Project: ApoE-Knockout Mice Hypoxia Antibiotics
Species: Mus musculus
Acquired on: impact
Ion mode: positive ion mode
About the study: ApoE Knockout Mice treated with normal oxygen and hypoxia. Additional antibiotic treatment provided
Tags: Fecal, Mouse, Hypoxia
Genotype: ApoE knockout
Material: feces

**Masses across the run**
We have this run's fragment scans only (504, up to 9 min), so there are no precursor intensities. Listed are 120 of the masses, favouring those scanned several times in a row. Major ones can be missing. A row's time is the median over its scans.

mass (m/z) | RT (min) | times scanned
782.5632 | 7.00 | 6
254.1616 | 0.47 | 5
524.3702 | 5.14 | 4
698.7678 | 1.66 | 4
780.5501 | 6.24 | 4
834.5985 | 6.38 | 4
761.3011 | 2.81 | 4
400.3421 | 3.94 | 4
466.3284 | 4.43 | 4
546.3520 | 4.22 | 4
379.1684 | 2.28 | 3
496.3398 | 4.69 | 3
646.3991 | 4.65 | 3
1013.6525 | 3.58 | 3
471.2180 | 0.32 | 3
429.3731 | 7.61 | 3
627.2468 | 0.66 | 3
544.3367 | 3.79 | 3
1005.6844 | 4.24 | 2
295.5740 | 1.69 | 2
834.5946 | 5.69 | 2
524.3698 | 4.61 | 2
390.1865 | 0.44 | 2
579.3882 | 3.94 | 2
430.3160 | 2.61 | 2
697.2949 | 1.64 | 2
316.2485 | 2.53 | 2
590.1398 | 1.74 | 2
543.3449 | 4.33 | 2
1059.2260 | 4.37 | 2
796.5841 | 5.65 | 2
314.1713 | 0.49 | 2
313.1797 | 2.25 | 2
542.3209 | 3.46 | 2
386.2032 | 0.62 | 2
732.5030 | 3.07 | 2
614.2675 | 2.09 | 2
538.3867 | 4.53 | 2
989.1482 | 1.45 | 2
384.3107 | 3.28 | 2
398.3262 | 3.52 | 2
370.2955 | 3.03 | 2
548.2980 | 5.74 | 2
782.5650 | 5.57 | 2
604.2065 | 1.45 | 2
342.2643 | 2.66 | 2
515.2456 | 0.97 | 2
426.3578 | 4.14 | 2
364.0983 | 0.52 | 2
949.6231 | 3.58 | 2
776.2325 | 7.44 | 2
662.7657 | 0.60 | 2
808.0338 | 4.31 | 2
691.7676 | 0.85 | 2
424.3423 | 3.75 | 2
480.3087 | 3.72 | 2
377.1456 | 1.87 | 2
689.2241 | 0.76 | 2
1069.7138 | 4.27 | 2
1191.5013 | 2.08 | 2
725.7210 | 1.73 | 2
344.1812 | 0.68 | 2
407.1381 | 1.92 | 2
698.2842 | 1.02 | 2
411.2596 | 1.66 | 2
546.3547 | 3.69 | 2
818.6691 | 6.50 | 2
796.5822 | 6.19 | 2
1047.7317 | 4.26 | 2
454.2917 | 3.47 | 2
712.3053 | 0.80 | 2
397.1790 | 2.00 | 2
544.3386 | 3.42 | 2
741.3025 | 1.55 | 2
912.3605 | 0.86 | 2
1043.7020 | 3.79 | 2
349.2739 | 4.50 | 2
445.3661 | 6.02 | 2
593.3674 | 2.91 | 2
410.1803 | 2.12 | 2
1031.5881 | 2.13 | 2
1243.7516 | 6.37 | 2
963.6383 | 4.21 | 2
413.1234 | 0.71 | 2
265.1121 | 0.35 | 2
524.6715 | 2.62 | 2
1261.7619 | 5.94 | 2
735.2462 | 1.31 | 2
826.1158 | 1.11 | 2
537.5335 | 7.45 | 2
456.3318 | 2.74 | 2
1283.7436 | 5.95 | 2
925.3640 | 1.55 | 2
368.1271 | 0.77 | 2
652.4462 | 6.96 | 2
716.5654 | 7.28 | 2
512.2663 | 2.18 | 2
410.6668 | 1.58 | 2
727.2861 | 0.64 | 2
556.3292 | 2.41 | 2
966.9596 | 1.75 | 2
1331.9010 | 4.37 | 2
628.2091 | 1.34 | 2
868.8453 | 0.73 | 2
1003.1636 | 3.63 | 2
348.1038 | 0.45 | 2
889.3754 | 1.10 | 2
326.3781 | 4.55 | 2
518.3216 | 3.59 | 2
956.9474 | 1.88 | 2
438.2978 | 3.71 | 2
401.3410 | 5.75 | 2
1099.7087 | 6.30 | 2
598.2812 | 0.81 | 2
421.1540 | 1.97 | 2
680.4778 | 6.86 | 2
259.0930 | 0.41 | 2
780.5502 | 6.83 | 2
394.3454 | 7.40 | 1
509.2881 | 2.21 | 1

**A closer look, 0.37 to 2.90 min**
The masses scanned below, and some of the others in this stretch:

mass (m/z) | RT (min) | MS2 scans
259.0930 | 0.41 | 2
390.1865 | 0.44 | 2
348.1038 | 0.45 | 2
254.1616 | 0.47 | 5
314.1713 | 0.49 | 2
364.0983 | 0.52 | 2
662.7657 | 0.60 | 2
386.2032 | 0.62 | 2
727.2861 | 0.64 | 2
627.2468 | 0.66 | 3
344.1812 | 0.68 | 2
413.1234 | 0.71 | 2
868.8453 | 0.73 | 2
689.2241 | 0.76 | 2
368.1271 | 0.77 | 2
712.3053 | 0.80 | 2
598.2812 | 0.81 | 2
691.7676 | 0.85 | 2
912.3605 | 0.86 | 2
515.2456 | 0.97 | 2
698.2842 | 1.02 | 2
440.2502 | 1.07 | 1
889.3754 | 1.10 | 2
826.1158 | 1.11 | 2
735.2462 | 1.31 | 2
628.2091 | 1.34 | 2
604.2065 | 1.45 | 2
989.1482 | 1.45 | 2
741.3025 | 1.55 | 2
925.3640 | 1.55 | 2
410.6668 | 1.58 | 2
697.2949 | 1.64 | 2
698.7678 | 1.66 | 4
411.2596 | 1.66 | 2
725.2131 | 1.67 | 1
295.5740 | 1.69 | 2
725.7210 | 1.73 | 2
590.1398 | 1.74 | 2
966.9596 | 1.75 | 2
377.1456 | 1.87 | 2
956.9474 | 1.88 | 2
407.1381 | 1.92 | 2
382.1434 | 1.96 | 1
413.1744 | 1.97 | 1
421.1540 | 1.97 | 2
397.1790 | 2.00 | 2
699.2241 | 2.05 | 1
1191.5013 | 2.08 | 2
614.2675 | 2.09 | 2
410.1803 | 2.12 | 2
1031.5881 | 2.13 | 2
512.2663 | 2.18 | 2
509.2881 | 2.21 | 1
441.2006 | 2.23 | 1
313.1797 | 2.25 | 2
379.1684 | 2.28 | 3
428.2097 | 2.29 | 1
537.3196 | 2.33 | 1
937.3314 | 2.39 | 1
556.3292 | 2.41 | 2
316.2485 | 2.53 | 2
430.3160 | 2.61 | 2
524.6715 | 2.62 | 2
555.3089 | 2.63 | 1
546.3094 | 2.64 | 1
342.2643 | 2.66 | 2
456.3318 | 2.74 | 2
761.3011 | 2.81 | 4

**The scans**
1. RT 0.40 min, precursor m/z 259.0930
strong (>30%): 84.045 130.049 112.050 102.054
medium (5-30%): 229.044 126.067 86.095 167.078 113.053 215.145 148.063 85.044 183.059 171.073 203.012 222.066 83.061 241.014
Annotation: Tentative composition C10H15N2O6+.
Peaks: 83.061 C4H7N2+ | 84.045 C4H6NO+ | 102.054 C4H8NO2+ | 130.049 C5H8NO3+ | 229.044 C8H9N2O6+ loss of C2H6

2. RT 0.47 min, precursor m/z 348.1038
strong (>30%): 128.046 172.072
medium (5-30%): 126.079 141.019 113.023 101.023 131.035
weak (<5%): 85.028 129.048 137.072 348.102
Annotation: Likely Cc1ncc([N+](=O)[O-])n1CCOC1OC(C(=O)O)C(O)C(O)C1O or a close isomer (C12H17N3O9, [M+H]+).
Peaks: 85.028 C4H5O2+ | 101.023 C4H5O3+ | 113.023 C5H5O3+ | 128.046 C4H6N3O2+ | 131.035 C5H7O4+ | 137.072 C7H9N2O+ | 141.019 C6H5O4+ | 172.072 C6H10N3O3+ | 348.102 C12H18N3O9+ precursor

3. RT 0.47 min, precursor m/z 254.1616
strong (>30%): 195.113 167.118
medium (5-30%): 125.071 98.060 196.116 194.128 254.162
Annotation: [M+H]+ of C11H19N5O2; a weak lead is Verpacamide A, NC(N)=NCCCC1NC(=O)C2CCCN2C1=O or something close to it.
Peaks: 98.060 C5H8NO+ | 125.071 C6H9N2O+ | 167.118 C9H15N2O+ loss of C2H5N3O | 194.128 C10H16N3O+ loss of CH4N2O | 195.113 C10H15N2O2+ loss of CH5N3 | 254.162 C11H20N5O2+ precursor

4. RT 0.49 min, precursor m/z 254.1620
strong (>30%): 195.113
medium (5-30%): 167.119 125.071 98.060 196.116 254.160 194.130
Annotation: [M+H]+ of C11H19N5O2; a weak lead is Verpacamide A, NC(N)=NCCCC1NC(=O)C2CCCN2C1=O or something close to it.
Peaks: 98.060 C5H8NO+ | 125.071 C6H9N2O+ | 167.119 C9H15N2O+ loss of C2H5N3O | 194.130 C10H16N3O+ loss of CH4N2O | 195.113 C10H15N2O2+ loss of CH5N3 | 254.160 C11H20N5O2+ precursor

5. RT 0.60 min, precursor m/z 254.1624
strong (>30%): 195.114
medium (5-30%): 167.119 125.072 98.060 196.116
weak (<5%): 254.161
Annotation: [M+H]+ of C11H19N5O2; a weak lead is Verpacamide A, NC(N)=NCCCC1NC(=O)C2CCCN2C1=O or something close to it.
Peaks: 98.060 C5H8NO+ | 125.072 C6H9N2O+ | 167.119 C9H15N2O+ loss of C2H5N3O | 195.114 C10H15N2O2+ loss of CH5N3 | 254.161 C11H20N5O2+ precursor

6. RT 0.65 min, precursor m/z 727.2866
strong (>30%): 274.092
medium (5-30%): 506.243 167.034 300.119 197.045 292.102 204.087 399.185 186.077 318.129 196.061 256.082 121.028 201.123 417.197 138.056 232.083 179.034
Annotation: No formula scored well. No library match.

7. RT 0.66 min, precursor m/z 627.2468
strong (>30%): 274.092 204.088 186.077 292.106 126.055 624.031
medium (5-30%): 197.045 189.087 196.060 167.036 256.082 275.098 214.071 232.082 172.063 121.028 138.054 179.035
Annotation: No formula scored well. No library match.

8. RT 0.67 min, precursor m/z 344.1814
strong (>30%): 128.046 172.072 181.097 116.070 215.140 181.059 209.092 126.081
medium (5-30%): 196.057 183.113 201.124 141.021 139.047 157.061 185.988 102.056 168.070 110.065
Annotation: Tentative composition C15H26N3O6+. A better scan would help confirm this.
Candidates for C15H25N3O6 [M+H]+, with the chance of each: Glu-Val-Pro, CC(C)C(NC(=O)C(N)CCC(=O)O)C(=O)N1CCCC1C(=O)O 0.11 | Glu-Pro-Val, CC(C)C(NC(=O)C1CCCN1C(=O)C(N)CCC(=O)O)C(=O)O 0.03 | Asp-Ile-Pro, CCC(C)C(NC(=O)C(N)CC(=O)O)C(=O)N1CCCC1C(=O)O 0.03 | not listed 0.83
Peaks: 102.056 C4H8NO2+ | 116.070 C5H10NO2+ | 128.046 C4H6N3O2+ | 157.061 C6H9N2O3+ | 172.072 C6H10N3O3+ | 181.059 C8H9N2O3+ | 181.097 C9H13N2O2+ | 183.113 C9H15N2O2+ | 196.057 C4H10N3O6+ | 201.124 C9H17N2O3+ | 209.092 C10H13N2O3+ | 215.140 C10H19N2O3+

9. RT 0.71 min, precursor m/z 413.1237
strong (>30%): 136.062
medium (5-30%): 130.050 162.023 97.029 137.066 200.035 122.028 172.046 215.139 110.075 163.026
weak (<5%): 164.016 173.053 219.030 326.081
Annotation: Ion C15H21N6O6S+, likely [M+H]+ of C15H20N6O6S; structure open. A better scan would help confirm this.
Candidates for C15H20N6O6S [M+H]+, with the chance of each: CC(=O)NC(CSCC1OC(n2cnc3c(N)ncnc32)C(O)C1O)C(=O)O (in silico) 0.16 | not listed 0.84
Peaks: 97.029 C5H5O2+ | 122.028 C3H8NO2S+ | 130.050 C5H8NO3+ | 136.062 C5H6N5+ | 164.016 C8H6NOS+ | 326.081 C13H16N3O5S+ loss of C2H5N3O

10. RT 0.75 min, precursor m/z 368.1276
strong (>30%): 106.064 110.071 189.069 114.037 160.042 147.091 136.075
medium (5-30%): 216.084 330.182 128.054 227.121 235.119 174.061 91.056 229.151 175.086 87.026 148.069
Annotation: Ion C16H22N3O5S+, likely [M+H]+ of C16H21N3O5S; structure open. Likely class: Carboxylic acids and derivatives.
Candidates for C16H21N3O5S [M+H]+, with the chance of each: CC1(C)SC(C(NC(=O)C(N)c2ccccc2)C(=O)O)NC1C(=O)O 0.53 | not listed 0.47
Peaks: 87.026 C4H7S+ | 106.064 C7H8N+ | 110.071 C5H8N3+ | 114.037 C5H8NS+ | 128.054 C6H10NS+ | 136.075 C8H10NO+ | 147.091 C9H11N2+ | 160.042 C6H10NO2S+ | 175.086 C10H11N2O+ | 216.084 C13H14NS+ | 227.121 C11H19N2OS+

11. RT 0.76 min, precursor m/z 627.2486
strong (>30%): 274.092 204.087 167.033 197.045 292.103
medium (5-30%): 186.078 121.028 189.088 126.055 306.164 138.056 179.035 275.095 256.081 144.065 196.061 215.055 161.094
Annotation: By mass alone: 138.056 C7H8NO2+. No formula scored well. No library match.

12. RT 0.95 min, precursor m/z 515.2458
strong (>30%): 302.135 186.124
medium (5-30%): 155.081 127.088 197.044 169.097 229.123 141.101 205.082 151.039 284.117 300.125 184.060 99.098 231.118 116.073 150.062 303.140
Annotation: Ion C21H35N6O9+, likely [M+H]+ of C21H34N6O9; structure open. A better scan would help confirm this.
Candidates for C21H34N6O9 [M+H]+, with the chance of each: CC(C)C(NC(=O)C(N)CC(N)=O)C(=O)N1CCCC1C(=O)NCC(=O)NC(CCC(=O)O)C(=O)O (in silico) 0.19 | not listed 0.81
Peaks: 141.101 C7H13N2O+ | 151.039 C8H7O3+ | 155.081 C7H11N2O2+ | 169.097 C8H13N2O2+ | 184.060 C8H10NO4+ | 186.124 C8H16N3O2+ | 229.123 C15H17O2+ | 302.135 C12H20N3O6+

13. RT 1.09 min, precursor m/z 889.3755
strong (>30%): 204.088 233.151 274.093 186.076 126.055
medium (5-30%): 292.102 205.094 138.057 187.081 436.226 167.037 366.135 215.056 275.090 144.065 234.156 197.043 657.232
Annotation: Tentative composition C35H61N4O22+.
Peaks: 126.055 C6H8NO2+ | 144.065 C6H10NO3+ | 186.076 C8H12NO4+ | 204.088 C8H14NO5+ | 233.151 C10H21N2O4+ | 274.093 C11H16NO7+ | 292.102 C11H18NO8+

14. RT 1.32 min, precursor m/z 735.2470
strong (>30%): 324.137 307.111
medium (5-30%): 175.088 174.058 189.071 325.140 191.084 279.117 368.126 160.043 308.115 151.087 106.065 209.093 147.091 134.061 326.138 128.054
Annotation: Tentative composition C32H43N6O10S2+.
Peaks: 106.065 C7H8N+ | 128.054 C6H10NS+ | 134.061 C8H8NO+ | 147.091 C9H11N2+ | 151.087 C8H11N2O+ | 160.043 C6H10NO2S+ | 174.058 C7H12NO2S+ | 175.088 C10H11N2O+ | 209.093 C10H13N2O3+

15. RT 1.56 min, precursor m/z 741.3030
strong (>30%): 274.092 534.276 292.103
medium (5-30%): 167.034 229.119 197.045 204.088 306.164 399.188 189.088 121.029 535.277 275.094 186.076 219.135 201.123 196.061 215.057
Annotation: No formula scored well. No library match.

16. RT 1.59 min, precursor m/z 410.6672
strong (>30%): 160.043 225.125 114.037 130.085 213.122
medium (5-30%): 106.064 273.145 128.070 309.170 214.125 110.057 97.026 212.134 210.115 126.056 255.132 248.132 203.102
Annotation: No formula scored well. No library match.

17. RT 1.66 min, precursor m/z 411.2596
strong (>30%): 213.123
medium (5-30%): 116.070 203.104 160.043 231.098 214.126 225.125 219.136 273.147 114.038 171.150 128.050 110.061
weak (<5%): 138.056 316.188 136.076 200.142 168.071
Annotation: [M+H]+ of C20H34N4O5; a weak lead is CC(C)C(N)C(=O)NC(C(=O)N1CCCC1C(=O)N1CCCC1C(=O)O)C(C)C or something close to it.
Peaks: 110.061 C6H8NO+ | 116.070 C5H10NO2+ | 128.050 C9H6N+ | 136.076 C8H10NO+ | 138.056 C7H8NO2+ | 171.150 C9H19N2O+ | 203.104 C8H15N2O4+ | 213.123 C10H17N2O3+ | 231.098 C9H15N2O5+ | 273.147 C17H21O3+

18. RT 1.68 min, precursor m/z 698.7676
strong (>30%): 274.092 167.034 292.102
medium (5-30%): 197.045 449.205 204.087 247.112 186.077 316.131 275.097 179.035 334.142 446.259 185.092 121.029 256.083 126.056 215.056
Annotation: By mass alone: 126.056 C6H8NO2+. No formula scored well. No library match.

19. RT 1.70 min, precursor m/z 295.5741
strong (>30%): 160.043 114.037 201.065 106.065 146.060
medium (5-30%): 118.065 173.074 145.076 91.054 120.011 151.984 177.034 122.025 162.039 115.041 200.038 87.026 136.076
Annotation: By mass alone: 91.054 C7H7+. No formula scored well. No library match.

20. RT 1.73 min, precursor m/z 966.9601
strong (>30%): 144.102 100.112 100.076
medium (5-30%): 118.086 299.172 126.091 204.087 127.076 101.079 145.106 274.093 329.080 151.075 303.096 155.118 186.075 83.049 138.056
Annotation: By mass alone: 127.076 C7H11O2+, 118.086 C5H12NO2+, 100.112 C6H14N+. No formula scored well. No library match.

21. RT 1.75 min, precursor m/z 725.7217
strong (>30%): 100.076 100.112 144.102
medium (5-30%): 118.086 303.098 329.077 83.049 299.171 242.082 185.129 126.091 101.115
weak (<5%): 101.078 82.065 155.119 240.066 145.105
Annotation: By mass alone: 118.086 C5H12NO2+, 100.112 C6H14N+. No formula scored well. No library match.

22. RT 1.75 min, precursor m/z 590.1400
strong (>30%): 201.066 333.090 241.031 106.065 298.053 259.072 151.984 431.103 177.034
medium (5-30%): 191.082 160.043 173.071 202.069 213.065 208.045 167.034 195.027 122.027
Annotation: Ion C22H32N5O8S3+, likely [M+H]+ of C22H31N5O8S3; structure open.
Candidates for C22H31N5O8S3 [M+H]+, with the chance of each: CC1(C)SC(C(NC(=O)C(N)c2ccccc2)C(=O)NC(CSSCC(N)C(=O)O)C(=O)O)NC1C(=O)O (in silico) 0.21 | not listed 0.79
Peaks: 106.065 C7H8N+ | 122.027 C3H8NO2S+ | 160.043 C6H10NO2S+ | 167.034 C8H7O4+ | 173.071 C10H9N2O+ | 191.082 C10H11N2O2+

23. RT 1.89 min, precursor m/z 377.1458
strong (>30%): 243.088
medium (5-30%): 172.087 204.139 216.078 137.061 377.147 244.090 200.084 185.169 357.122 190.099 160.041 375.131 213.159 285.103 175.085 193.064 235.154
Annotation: Tentatively Riboflavin, Cc1cc2nc3c(=O)[nH]c(=O)nc-3n(CC(O)C(O)C(O)CO)c2cc1C (C17H20N4O6, [M+H]+).
Candidates for C17H20N4O6 [M+H]+, with the chance of each: Riboflavin, Cc1cc2nc3c(=O)[nH]c(=O)nc-3n(CC(O)C(O)C(O)CO)c2cc1C 0.69 | Cc1cc2nc(-c3nnco3)c(=O)n(CC(O)C(O)C(O)CO)c2cc1C 0.07 | Cc1cc2nc3[nH]c(=O)n(CC(O)C(O)C(O)CO)c(=O)c3nc2cc1C 0.04 | Cc1cccc2c1nc1c(=O)n(C)c(=O)nc-1n2CC(O)C(O)C(O)CO 0.04 | not listed 0.16
Peaks: 137.061 C8H9O2+ | 160.041 C9H6NO2+ | 172.087 C10H10N3+ | 193.064 C14H9O+ | 204.139 C13H18NO+ | 377.147 C17H21N4O6+ precursor

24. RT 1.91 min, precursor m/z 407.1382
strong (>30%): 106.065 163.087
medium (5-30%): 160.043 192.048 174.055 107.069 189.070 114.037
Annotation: [M+H]+ of C18H22N4O5S; a weak lead is CNC(=O)NC(C(=O)NC1C(=O)N2C1SC(C)(C)C2C(=O)O)c1ccccc1 or something close to it. Likely class: Peptidomimetics.
Peaks: 106.065 C7H8N+ | 114.037 C5H8NS+ | 160.043 C6H10NO2S+ | 163.087 C9H11N2O+ | 174.055 C10H8NO2+ | 192.048 C10H10NOS+

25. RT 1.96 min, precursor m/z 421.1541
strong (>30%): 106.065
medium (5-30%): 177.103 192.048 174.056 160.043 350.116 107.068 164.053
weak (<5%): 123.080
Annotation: [M+H]+ of C19H24N4O5S; a weak lead is CC(N)C(=O)NC(C(=O)NC1C(=O)N2C1SC(C)(C)C2C(=O)O)c1ccccc1 or something close to it.
Peaks: 106.065 C7H8N+ | 123.080 C8H11O+ | 160.043 C6H10NO2S+ | 164.053 C9H10NS+ | 174.056 C10H8NO2+ | 177.103 C10H13N2O+ | 192.048 C10H10NOS+ | 350.116 C16H20N3O4S+ loss of C3H5NO

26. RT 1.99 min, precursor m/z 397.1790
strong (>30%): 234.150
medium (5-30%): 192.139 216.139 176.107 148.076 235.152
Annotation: Tentative composition C19H29N2O5S+.
Peaks: 148.076 C9H10NO+ | 176.107 C11H14NO+ | 192.139 C12H18NO+ | 216.139 C14H18NO+ | 234.150 C14H20NO2+

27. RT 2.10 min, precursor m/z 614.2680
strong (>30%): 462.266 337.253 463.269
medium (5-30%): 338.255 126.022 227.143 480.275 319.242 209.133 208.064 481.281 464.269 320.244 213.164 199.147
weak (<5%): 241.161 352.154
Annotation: Tentative composition C26H48NO11S2+. Another ion of the same compound would help confirm this.
Peaks: 126.022 C2H8NO3S+ | 199.147 C15H19+ | 208.064 C7H14NO4S+ | 209.133 C16H17+ | 213.164 C16H21+ | 227.143 C16H19O+ | 241.161 C14H25OS+ | 319.242 C24H31+ | 337.253 C24H33O+ | 462.266 C22H40NO9+ | 481.281 C23H45O8S+

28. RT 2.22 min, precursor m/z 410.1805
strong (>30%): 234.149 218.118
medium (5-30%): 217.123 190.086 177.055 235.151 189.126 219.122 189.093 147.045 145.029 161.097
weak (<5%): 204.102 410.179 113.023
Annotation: Tentative composition C20H28NO8+. A better scan would help confirm this.
Peaks: 113.023 C5H5O3+ | 145.029 C9H5O2+ | 147.045 C9H7O2+ | 161.097 C11H13O+ | 177.055 C10H9O3+ | 189.093 C12H13O2+ | 189.126 C13H17O+ | 190.086 C11H12NO2+ | 204.102 C12H14NO2+ | 217.123 C14H17O2+ | 218.118 C13H16NO2+ | 234.149 C14H20NO2+ | 410.179 C20H28NO8+ precursor

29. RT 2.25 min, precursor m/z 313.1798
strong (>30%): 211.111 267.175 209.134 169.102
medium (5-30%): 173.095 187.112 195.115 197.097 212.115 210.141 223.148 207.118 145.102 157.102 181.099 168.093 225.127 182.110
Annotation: Ion C20H25O3+, likely [M+H]+ of C20H24O3; structure open.
Candidates for C20H24O3 [M+H]+, with the chance of each: CCc1c(C)ccc2c1C(=O)CC1C3(C)CCCC21COC3=O 0.26 | C=C(C)c1ccc2c(c1)C(=O)CC1C(C)(C(=O)O)CCCC21C (in silico) 0.08 | CCc1c(C)ccc2c1C(=O)CC1C3(C)CCCC21OCC3=O 0.04 | not listed 0.62
Peaks: 145.102 C11H13+ | 157.102 C12H13+ | 169.102 C13H13+ | 173.095 C12H13O+ | 187.112 C13H15O+ | 195.115 C15H15+ | 197.097 C14H13O+ | 207.118 C16H15+ | 211.111 C15H15O+ | 223.148 C17H19+ loss of C3H6O3 | 225.127 C16H17O+ loss of C4H8O2 | 267.175 C19H23O+ loss of CH2O2

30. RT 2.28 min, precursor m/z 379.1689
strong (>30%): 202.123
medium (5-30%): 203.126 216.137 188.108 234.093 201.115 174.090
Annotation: Ion C19H27N2O4S+, likely [M+H]+ of C19H26N2O4S; structure open. A better scan would help confirm this.
Peaks: 174.090 C11H12NO+ | 188.108 C12H14NO+ | 202.123 C13H16NO+ | 216.137 C14H18NO+

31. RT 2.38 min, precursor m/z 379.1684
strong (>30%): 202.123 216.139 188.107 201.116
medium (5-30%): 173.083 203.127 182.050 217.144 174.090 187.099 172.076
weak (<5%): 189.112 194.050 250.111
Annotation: Ion C19H27N2O4S+, likely [M+H]+ of C19H26N2O4S; structure open. A better scan would help confirm this.
Peaks: 172.076 C11H10NO+ | 174.090 C11H12NO+ | 188.107 C12H14NO+ | 202.123 C13H16NO+ | 216.139 C14H18NO+ | 250.111 C10H20NO4S+

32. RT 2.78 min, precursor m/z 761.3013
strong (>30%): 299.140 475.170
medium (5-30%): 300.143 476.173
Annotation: [M+H]+ of C39H44N4O12; a weak lead is Bilirubin glucuronide, C=CC1=C(C)C(=Cc2[nH]c(Cc3[nH]c(C=C4NC(=O)C(C)=C4C=C)c(C)c3CCC(=O)O)c(CCC(=O)OC3OC(C(=O)O)C(O)C(O)C3O)c2C)NC1=O or something close to it.
Candidates for C39H44N4O12 [M+H]+, with the chance of each: Bilirubin glucuronide, C=CC1=C(C)C(=Cc2[nH]c(Cc3[nH]c(C=C4NC(=O)C(C)=C4C=C)c(C)c3CCC(=O)O)c(CCC(=O)OC3OC(C(=O)O)C(O)C(O)C3O)c2C)NC1=O 0.23 | mono(glucosyluronic acid)bilirubin, C=CC1=C(C)C(=Cc2[nH]c(Cc3[nH]c(C=C4NC(=O)C(C)=C4C=C)c(C)c3CCC(=O)OC3OC(C(=O)O)C(O)C(O)C3O)c(CCC(=O)O)c2C)NC1=O 0.21 | C=CC1=C(C)C(=Cc2[nH]c(Cc3[nH]c(C=C4NC(=O)C(C)=C4C=C)c(C)c3CCC(=O)O)c(CCC(=O)OC3C(O)C(O)OC(C(=O)O)C3O)c2C)NC1=O 0.03 | C=CC1=C(C)C(=Cc2[nH]c(Cc3[nH]c(C=C4NC(=O)C(C)=C4C=C)c(C)c3CCC(=O)O)c(CCC(=O)OC3C(O)OC(C(=O)O)C(O)C3O)c2C)NC1=O 0.03 | not listed 0.50
Peaks: 299.140 C17H19N2O3+

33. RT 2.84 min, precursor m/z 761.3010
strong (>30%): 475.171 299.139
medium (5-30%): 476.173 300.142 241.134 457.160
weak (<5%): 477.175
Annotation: Ion C39H45N4O12+, likely [M+H]+ of C39H44N4O12; structure open.
Candidates for C39H44N4O12 [M+H]+, with the chance of each: Bilirubin glucuronide, C=CC1=C(C)C(=Cc2[nH]c(Cc3[nH]c(C=C4NC(=O)C(C)=C4C=C)c(C)c3CCC(=O)O)c(CCC(=O)OC3OC(C(=O)O)C(O)C(O)C3O)c2C)NC1=O 0.22 | mono(glucosyluronic acid)bilirubin, C=CC1=C(C)C(=Cc2[nH]c(Cc3[nH]c(C=C4NC(=O)C(C)=C4C=C)c(C)c3CCC(=O)OC3OC(C(=O)O)C(O)C(O)C3O)c(CCC(=O)O)c2C)NC1=O 0.13 | C=CC1=C(C)C(=Cc2[nH]c(Cc3[nH]c(C=C4NC(=O)C(C)=C4C=C)c(C)c3CCC(=O)O)c(CCC(=O)OC3C(O)OC(C(=O)O)C(O)C3O)c2C)NC1=O 0.12 | C=CC1=C(C)C(=Cc2[nH]c(Cc3[nH]c(C=C4NC(=O)C(C)=C4C=C)c(C)c3CCC(=O)OC3C(O)C(O)OC(C(=O)O)C3O)c(CCC(=O)O)c2C)NC1=O 0.04 | C=CC1=C(C)C(=Cc2[nH]c(Cc3[nH]c(C=C4NC(=O)C(C)=C4C=C)c(C)c3CCC(=O)O)c(CCC(=O)OC3C(O)C(O)OC(C(=O)O)C3O)c2C)NC1=O 0.03 | not listed 0.46
Peaks: 241.134 C15H17N2O+ | 299.139 C17H19N2O3+

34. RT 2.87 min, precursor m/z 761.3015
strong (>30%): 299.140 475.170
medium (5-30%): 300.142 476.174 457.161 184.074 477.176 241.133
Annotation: [M+H]+ of C39H44N4O12; a weak lead is Bilirubin glucuronide, C=CC1=C(C)C(=Cc2[nH]c(Cc3[nH]c(C=C4NC(=O)C(C)=C4C=C)c(C)c3CCC(=O)O)c(CCC(=O)OC3OC(C(=O)O)C(O)C(O)C3O)c2C)NC1=O or something close to it.
Candidates for C39H44N4O12 [M+H]+, with the chance of each: Bilirubin glucuronide, C=CC1=C(C)C(=Cc2[nH]c(Cc3[nH]c(C=C4NC(=O)C(C)=C4C=C)c(C)c3CCC(=O)O)c(CCC(=O)OC3OC(C(=O)O)C(O)C(O)C3O)c2C)NC1=O 0.23 | mono(glucosyluronic acid)bilirubin, C=CC1=C(C)C(=Cc2[nH]c(Cc3[nH]c(C=C4NC(=O)C(C)=C4C=C)c(C)c3CCC(=O)OC3OC(C(=O)O)C(O)C(O)C3O)c(CCC(=O)O)c2C)NC1=O 0.21 | C=CC1=C(C)C(=Cc2[nH]c(Cc3[nH]c(C=C4NC(=O)C(C)=C4C=C)c(C)c3CCC(=O)O)c(CCC(=O)OC3C(O)C(O)OC(C(=O)O)C3O)c2C)NC1=O 0.03 | C=CC1=C(C)C(=Cc2[nH]c(Cc3[nH]c(C=C4NC(=O)C(C)=C4C=C)c(C)c3CCC(=O)O)c(CCC(=O)OC3C(O)OC(C(=O)O)C(O)C3O)c2C)NC1=O 0.03 | not listed 0.50
Peaks: 241.133 C15H17N2O+ | 299.140 C17H19N2O3+

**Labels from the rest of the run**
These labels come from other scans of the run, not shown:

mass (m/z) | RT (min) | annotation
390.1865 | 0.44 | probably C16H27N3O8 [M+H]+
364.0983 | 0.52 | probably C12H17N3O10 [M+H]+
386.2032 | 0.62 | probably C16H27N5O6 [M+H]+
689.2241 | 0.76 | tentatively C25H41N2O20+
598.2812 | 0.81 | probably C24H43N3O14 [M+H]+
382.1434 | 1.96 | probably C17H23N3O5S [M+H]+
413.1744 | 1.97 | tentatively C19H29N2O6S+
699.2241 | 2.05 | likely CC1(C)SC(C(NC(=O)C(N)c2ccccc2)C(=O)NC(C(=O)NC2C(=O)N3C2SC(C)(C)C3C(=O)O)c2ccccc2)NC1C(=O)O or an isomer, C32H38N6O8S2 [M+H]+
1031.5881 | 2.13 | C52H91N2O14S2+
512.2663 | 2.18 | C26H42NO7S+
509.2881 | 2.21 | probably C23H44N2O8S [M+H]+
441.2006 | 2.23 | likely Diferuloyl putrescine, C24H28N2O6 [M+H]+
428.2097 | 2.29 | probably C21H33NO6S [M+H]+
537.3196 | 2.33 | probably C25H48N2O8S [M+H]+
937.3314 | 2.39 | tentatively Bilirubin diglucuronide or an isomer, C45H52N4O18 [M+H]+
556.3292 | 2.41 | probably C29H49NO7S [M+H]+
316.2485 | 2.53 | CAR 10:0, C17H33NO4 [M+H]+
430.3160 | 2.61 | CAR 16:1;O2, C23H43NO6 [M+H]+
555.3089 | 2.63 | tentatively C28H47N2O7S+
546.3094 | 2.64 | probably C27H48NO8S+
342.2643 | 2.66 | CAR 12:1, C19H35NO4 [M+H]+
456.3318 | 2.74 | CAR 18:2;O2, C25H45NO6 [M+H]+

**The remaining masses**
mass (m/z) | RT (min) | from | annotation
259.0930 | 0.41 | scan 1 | tentatively C10H15N2O6+
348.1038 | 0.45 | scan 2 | likely Cc1ncc([N+](=O)[O-])n1CCOC1OC(C(=O)O)C(O)C(O)C1O or an isomer, C12H17N3O9 [M+H]+
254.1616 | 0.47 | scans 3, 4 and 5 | tentatively Verpacamide A or an isomer, C11H19N5O2 [M+H]+
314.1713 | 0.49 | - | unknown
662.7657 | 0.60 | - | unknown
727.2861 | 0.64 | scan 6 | unknown
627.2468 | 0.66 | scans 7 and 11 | unknown
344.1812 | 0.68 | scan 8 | tentatively C15H26N3O6+
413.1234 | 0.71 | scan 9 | probably C15H20N6O6S [M+H]+
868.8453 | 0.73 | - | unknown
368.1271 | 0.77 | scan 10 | probably C16H21N3O5S [M+H]+
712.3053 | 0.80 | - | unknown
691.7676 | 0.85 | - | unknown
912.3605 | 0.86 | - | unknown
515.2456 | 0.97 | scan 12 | probably C21H34N6O9 [M+H]+
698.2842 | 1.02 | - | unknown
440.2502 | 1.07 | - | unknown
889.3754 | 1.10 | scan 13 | tentatively C35H61N4O22+
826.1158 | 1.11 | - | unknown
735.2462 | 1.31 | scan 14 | tentatively C32H43N6O10S2+
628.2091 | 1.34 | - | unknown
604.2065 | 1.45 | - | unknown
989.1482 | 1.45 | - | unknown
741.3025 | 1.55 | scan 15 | unknown
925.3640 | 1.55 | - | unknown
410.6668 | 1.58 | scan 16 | unknown
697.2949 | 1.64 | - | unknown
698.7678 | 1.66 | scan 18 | unknown
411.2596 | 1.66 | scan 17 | tentatively CC(C)C(N)C(=O)NC(C(=O)N1CCCC1C(=O)N1CCCC1C(=O)O)C(C)C or an isomer, C20H34N4O5 [M+H]+
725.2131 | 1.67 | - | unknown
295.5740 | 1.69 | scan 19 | unknown
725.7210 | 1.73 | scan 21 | unknown
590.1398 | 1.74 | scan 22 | probably C22H31N5O8S3 [M+H]+
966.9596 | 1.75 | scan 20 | unknown
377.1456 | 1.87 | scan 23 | tentatively Riboflavin, C17H20N4O6 [M+H]+
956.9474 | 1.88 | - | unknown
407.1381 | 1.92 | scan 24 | tentatively CNC(=O)NC(C(=O)NC1C(=O)N2C1SC(C)(C)C2C(=O)O)c1ccccc1 or an isomer, C18H22N4O5S [M+H]+
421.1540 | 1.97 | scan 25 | tentatively CC(N)C(=O)NC(C(=O)NC1C(=O)N2C1SC(C)(C)C2C(=O)O)c1ccccc1 or an isomer, C19H24N4O5S [M+H]+
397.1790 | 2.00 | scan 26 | tentatively C19H29N2O5S+
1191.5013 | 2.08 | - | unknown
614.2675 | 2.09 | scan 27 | tentatively C26H48NO11S2+
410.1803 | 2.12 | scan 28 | tentatively C20H28NO8+
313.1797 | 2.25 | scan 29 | probably C20H24O3 [M+H]+
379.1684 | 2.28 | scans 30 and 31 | probably C19H26N2O4S [M+H]+
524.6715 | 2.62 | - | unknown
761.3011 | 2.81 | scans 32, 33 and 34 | tentatively Bilirubin glucuronide or an isomer, C39H44N4O12 [M+H]+